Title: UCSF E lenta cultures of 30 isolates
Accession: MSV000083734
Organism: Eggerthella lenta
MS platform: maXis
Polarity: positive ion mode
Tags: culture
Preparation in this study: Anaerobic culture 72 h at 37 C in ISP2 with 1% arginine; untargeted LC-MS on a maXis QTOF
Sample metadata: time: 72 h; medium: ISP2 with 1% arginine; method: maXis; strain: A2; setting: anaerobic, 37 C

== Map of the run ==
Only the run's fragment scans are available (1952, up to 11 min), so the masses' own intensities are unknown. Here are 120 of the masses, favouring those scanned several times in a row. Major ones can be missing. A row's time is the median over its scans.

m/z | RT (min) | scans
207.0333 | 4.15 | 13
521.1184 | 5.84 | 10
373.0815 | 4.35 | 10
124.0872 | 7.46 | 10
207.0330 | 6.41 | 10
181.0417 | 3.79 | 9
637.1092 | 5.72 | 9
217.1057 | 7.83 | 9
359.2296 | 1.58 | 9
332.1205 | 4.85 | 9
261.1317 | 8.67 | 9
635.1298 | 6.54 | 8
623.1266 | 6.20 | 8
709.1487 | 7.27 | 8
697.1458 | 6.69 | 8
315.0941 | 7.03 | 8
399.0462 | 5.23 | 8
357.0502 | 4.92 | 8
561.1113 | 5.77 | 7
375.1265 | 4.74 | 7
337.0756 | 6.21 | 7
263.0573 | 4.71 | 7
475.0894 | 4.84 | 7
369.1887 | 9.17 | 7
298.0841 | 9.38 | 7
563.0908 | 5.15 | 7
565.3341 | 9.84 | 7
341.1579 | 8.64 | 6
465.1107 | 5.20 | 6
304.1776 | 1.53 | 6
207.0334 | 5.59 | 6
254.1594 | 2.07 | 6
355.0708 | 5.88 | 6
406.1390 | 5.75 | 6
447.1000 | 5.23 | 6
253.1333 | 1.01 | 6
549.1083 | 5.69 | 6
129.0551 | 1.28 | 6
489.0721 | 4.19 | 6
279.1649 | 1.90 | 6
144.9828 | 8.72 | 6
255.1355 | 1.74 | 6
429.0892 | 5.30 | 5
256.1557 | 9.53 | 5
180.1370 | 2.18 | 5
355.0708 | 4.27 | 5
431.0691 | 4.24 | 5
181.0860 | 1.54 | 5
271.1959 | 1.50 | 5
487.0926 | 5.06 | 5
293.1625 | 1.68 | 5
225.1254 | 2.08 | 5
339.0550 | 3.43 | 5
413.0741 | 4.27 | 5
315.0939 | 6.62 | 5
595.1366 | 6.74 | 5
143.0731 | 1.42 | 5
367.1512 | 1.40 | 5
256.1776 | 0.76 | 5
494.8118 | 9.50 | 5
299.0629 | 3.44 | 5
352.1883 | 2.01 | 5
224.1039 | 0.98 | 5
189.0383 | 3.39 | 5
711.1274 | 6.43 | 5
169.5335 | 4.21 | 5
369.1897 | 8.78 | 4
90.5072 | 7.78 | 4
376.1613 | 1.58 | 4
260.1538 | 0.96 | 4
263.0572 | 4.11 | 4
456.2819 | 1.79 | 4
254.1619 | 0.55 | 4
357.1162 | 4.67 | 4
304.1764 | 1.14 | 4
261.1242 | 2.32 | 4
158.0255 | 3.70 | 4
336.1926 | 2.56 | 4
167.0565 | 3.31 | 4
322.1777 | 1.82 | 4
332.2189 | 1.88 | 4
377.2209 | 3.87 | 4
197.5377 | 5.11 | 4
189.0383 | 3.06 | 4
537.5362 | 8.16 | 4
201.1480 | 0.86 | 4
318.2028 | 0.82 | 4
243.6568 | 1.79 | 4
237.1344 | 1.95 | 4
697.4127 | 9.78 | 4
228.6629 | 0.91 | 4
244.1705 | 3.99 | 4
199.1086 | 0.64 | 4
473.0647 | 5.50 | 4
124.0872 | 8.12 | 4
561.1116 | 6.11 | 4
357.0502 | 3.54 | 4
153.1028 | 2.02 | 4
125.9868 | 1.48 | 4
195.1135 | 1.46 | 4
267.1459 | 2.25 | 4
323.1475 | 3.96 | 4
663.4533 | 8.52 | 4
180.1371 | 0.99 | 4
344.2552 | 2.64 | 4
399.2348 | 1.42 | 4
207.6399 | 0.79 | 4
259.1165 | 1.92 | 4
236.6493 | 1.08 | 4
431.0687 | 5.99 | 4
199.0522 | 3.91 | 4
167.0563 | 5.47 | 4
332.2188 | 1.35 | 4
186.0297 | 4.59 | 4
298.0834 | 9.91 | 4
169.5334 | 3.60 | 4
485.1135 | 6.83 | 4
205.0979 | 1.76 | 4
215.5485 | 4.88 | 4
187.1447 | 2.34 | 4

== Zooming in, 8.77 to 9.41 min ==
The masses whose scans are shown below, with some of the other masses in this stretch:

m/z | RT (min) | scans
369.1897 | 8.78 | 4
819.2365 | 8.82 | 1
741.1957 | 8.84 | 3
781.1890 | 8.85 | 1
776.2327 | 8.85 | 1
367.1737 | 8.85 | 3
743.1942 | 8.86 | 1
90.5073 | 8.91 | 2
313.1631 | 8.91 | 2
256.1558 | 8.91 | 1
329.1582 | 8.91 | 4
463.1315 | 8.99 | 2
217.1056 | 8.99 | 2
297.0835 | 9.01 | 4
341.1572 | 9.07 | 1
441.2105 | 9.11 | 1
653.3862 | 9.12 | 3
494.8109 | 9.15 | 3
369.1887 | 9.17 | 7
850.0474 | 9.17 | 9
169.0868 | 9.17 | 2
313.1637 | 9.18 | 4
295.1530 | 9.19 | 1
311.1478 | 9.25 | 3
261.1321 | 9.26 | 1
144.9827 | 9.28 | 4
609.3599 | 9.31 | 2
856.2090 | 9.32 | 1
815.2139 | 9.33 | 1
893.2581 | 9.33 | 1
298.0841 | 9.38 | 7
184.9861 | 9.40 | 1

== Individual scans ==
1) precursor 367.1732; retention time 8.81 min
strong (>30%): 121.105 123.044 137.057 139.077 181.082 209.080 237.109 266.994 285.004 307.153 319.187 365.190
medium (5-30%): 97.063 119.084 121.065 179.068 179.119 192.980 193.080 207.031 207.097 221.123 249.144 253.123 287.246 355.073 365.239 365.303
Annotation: Losses from the precursor: C2H4O2 to 307.153. Small ions: 139.077 C8H11O2+.

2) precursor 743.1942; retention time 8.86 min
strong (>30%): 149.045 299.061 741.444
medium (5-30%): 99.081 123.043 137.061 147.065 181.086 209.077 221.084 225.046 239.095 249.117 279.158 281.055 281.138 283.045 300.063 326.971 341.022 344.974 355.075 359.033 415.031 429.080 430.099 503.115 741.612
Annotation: Likely siloxane background ion. This scan alone may not settle the call. Confidence 0.93.

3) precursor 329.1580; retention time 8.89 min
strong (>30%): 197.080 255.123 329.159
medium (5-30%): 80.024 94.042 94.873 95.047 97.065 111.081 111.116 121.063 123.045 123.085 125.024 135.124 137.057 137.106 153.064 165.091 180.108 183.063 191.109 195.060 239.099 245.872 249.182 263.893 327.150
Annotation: Best ion formula, uncertain: C14H26NaO7+. Another ion of the same compound would help confirm this. Confidence 0.62.
Assigned peaks: 94.042 C6H6O+• | 95.047 C4H8NaO+ | 97.065 C6H9O+ | 111.081 C7H11O+ | 111.116 C8H15+ | 121.063 C6H10NaO+ | 123.045 C7H7O2+ | 125.024 C6H5O3+ | 137.057 C6H10NaO2+ | 165.091 C10H13O2+ | 183.063 C7H12NaO4+ | 255.123 C13H19O5+ | 329.159 C14H26NaO7+ precursor

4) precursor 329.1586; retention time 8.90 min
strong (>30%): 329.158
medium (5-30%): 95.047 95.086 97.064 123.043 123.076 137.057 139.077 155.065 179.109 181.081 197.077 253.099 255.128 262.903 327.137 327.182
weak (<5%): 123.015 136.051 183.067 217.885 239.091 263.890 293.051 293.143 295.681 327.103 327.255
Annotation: Best ion formula, uncertain: C14H26NaO7+. Another ion of the same compound would help confirm this.

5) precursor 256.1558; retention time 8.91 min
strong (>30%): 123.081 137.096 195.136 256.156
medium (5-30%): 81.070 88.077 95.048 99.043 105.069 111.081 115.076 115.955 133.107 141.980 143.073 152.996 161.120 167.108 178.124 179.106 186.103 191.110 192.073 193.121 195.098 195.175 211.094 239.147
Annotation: Best ion formula, uncertain: C13H22NO4+. This scan alone may not settle the call. Confidence 0.82.
Assigned peaks: 81.070 C6H9+ | 88.077 C4H10NO+ | 105.069 C8H9+ | 111.081 C7H11O+ | 115.076 C6H11O2+ | 123.081 C8H11O+ | 137.096 C9H13O+ | 143.073 C10H9N+• | 161.120 C11H15N+• | 256.156 C13H22NO4+ precursor

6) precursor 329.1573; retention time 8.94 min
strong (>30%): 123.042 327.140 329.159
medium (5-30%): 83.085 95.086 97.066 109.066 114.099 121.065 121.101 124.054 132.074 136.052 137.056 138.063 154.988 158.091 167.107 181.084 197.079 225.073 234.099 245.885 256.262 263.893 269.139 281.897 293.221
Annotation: Best ion formula, uncertain: C14H26NaO7+. Another ion of the same compound would help confirm this.

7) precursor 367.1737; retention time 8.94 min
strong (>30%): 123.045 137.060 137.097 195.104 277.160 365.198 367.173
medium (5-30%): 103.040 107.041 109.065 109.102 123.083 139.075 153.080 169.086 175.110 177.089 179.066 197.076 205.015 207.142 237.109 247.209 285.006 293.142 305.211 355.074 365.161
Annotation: Best ion formula, uncertain: C17H28NaO7+. This spectrum alone may not be enough to confirm it.

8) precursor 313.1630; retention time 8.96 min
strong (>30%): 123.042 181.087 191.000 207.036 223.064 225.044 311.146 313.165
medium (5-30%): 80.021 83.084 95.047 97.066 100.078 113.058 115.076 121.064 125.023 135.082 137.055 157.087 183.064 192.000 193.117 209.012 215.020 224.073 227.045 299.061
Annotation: Best ion formula, uncertain: C14H26NaO6+. This spectrum alone may not be enough to confirm it. Much of the strong signal is not assigned to this ion.

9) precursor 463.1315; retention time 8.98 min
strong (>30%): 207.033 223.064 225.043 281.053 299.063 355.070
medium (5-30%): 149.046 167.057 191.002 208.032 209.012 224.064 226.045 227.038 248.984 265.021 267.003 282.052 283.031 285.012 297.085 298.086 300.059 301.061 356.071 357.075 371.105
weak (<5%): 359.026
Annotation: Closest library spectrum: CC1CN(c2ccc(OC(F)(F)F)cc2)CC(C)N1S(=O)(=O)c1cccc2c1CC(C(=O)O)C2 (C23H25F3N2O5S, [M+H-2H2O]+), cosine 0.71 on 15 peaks; too weak to name it.

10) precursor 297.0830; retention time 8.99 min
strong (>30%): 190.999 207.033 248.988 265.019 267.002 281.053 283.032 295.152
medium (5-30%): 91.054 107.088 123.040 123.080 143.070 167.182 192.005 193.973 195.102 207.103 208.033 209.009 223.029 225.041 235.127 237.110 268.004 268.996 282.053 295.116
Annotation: Likely siloxane background ion. Confidence 0.61.

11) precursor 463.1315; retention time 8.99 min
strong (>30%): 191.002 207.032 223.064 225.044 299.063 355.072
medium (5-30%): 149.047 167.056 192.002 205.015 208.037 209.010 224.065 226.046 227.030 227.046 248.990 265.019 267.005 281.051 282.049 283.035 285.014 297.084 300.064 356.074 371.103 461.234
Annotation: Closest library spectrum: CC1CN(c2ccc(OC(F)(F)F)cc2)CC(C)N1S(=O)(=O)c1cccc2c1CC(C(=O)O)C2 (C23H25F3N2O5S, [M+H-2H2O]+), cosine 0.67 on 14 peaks; too weak to name it.

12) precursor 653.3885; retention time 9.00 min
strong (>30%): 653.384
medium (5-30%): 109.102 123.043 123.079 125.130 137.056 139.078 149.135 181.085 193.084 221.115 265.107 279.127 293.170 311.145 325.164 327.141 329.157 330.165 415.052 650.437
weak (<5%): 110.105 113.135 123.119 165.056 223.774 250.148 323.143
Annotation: Best ion formula, uncertain: C33H58NaO11+. Confidence 0.58.
Assigned peaks: 123.043 C7H7O2+ | 123.079 C6H12NaO+ | 165.056 C9H9O3+ | 181.085 C8H14NaO3+ | 193.084 C9H14NaO3+ | 221.115 C11H18NaO3+ | 265.107 C14H17O5+ | 327.141 C14H24NaO7+ | 329.157 C14H26NaO7+ | 653.384 C33H58NaO11+ precursor

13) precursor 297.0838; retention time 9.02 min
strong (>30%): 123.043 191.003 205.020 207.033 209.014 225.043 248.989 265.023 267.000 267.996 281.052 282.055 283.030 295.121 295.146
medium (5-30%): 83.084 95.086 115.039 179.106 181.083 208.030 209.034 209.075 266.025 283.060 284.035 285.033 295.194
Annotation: Small ions: 115.039 C5H7O3+, 95.086 C7H11+.

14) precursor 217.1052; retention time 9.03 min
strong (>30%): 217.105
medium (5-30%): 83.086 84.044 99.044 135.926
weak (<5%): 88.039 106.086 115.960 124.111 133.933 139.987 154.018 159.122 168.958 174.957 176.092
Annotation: Small ions: 106.086 C4H12NO2+.

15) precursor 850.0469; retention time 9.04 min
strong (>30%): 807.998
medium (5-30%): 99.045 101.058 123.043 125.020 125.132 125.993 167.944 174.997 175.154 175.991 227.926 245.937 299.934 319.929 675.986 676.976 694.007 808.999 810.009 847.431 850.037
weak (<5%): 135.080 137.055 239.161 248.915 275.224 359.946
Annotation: Losses from the precursor: C3H6 to 807.998. Small ions: 125.132 C9H17+, 99.045 C5H7O2+.

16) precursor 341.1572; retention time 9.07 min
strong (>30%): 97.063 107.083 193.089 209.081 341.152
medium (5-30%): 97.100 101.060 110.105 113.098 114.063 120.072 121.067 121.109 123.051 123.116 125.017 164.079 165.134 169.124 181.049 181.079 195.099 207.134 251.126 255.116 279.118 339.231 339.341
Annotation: Losses from the precursor: C6H10O4 to 195.099.

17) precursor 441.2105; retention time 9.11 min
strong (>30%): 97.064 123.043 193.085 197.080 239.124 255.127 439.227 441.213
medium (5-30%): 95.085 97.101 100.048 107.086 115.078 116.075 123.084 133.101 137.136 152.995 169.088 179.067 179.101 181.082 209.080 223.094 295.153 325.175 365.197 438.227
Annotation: Losses from the precursor: C6H10O4 to 295.153. Small ions: 133.101 C10H13+, 107.086 C8H11+, 97.101 C7H13+, 95.085 C7H11+.

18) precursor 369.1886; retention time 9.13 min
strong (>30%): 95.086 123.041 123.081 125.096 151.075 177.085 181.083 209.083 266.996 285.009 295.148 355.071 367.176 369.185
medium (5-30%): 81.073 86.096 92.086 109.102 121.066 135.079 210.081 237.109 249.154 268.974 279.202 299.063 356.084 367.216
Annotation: Small ions: 123.081 C8H11O+, 121.066 C8H9O+, 109.102 C8H13+, 95.086 C7H11+, 86.096 C5H12N+.

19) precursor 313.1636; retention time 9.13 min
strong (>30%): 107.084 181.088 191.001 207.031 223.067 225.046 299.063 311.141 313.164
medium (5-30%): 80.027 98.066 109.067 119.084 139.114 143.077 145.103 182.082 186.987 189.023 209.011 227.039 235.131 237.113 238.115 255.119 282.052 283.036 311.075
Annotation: No confident match or formula.

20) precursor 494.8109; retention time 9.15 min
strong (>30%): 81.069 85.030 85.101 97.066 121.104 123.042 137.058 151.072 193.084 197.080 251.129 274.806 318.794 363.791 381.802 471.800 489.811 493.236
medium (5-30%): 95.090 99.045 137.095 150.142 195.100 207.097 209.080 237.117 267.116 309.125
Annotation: Small ions: 99.045 C5H7O2+, 97.066 C6H9O+, 85.101 C6H13+, 81.069 C6H9+.

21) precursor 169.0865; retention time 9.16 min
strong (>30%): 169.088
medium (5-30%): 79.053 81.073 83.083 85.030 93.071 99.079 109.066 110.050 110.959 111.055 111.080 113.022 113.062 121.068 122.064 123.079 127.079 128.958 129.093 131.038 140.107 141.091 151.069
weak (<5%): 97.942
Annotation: Losses from the precursor: CO to 141.091, C2H4O2 to 109.066. Small ions: 109.066 C7H9O+, 93.071 C7H9+.

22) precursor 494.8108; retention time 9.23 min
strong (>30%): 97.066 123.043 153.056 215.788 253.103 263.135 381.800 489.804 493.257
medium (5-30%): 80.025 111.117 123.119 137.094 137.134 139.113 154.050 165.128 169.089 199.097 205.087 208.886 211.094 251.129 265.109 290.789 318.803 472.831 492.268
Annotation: Small ions: 165.128 C11H17O+, 153.056 C8H9O3+, 139.113 C9H15O+, 111.117 C8H15+.

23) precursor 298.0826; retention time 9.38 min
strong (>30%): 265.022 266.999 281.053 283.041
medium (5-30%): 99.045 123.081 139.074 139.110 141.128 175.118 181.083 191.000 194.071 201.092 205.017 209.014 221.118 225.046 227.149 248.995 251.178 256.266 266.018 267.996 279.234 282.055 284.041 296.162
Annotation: Small ions: 123.081 C8H11O+, 99.045 C5H7O2+.

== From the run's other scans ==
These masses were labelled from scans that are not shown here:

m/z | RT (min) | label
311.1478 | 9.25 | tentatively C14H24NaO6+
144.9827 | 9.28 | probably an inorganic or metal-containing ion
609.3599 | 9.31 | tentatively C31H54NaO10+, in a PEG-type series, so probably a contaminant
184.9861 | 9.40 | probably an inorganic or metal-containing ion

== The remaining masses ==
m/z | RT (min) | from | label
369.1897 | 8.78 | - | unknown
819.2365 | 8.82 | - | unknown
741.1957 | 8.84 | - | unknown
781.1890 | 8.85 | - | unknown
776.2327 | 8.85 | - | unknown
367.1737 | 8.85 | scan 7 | tentatively C17H28NaO7+
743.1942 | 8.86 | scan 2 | probably a siloxane background ion
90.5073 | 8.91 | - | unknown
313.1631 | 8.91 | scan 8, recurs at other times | tentatively C14H26NaO6+ (the spectrum may be mixed) (perhaps background, or a peak's tail)
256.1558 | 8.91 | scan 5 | tentatively C13H22NO4+
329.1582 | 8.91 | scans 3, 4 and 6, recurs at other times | tentatively C14H26NaO7+ (perhaps background, or a peak's tail)
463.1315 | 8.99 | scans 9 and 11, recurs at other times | unknown (perhaps background, or a peak's tail)
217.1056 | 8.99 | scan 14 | unknown
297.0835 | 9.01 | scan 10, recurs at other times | probably a siloxane background ion (perhaps background, or a peak's tail)
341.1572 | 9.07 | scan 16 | unknown
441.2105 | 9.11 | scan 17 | unknown
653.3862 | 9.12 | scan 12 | tentatively C33H58NaO11+, in a PEG-type series, so probably a contaminant
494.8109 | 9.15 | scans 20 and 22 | unknown
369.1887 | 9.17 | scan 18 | unknown
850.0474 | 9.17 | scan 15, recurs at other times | unknown (perhaps background, or a peak's tail)
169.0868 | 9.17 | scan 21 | unknown
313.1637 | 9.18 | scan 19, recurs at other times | unknown (perhaps background, or a peak's tail)
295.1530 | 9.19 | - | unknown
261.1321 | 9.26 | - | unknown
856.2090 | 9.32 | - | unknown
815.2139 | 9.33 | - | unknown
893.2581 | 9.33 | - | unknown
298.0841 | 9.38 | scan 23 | unknown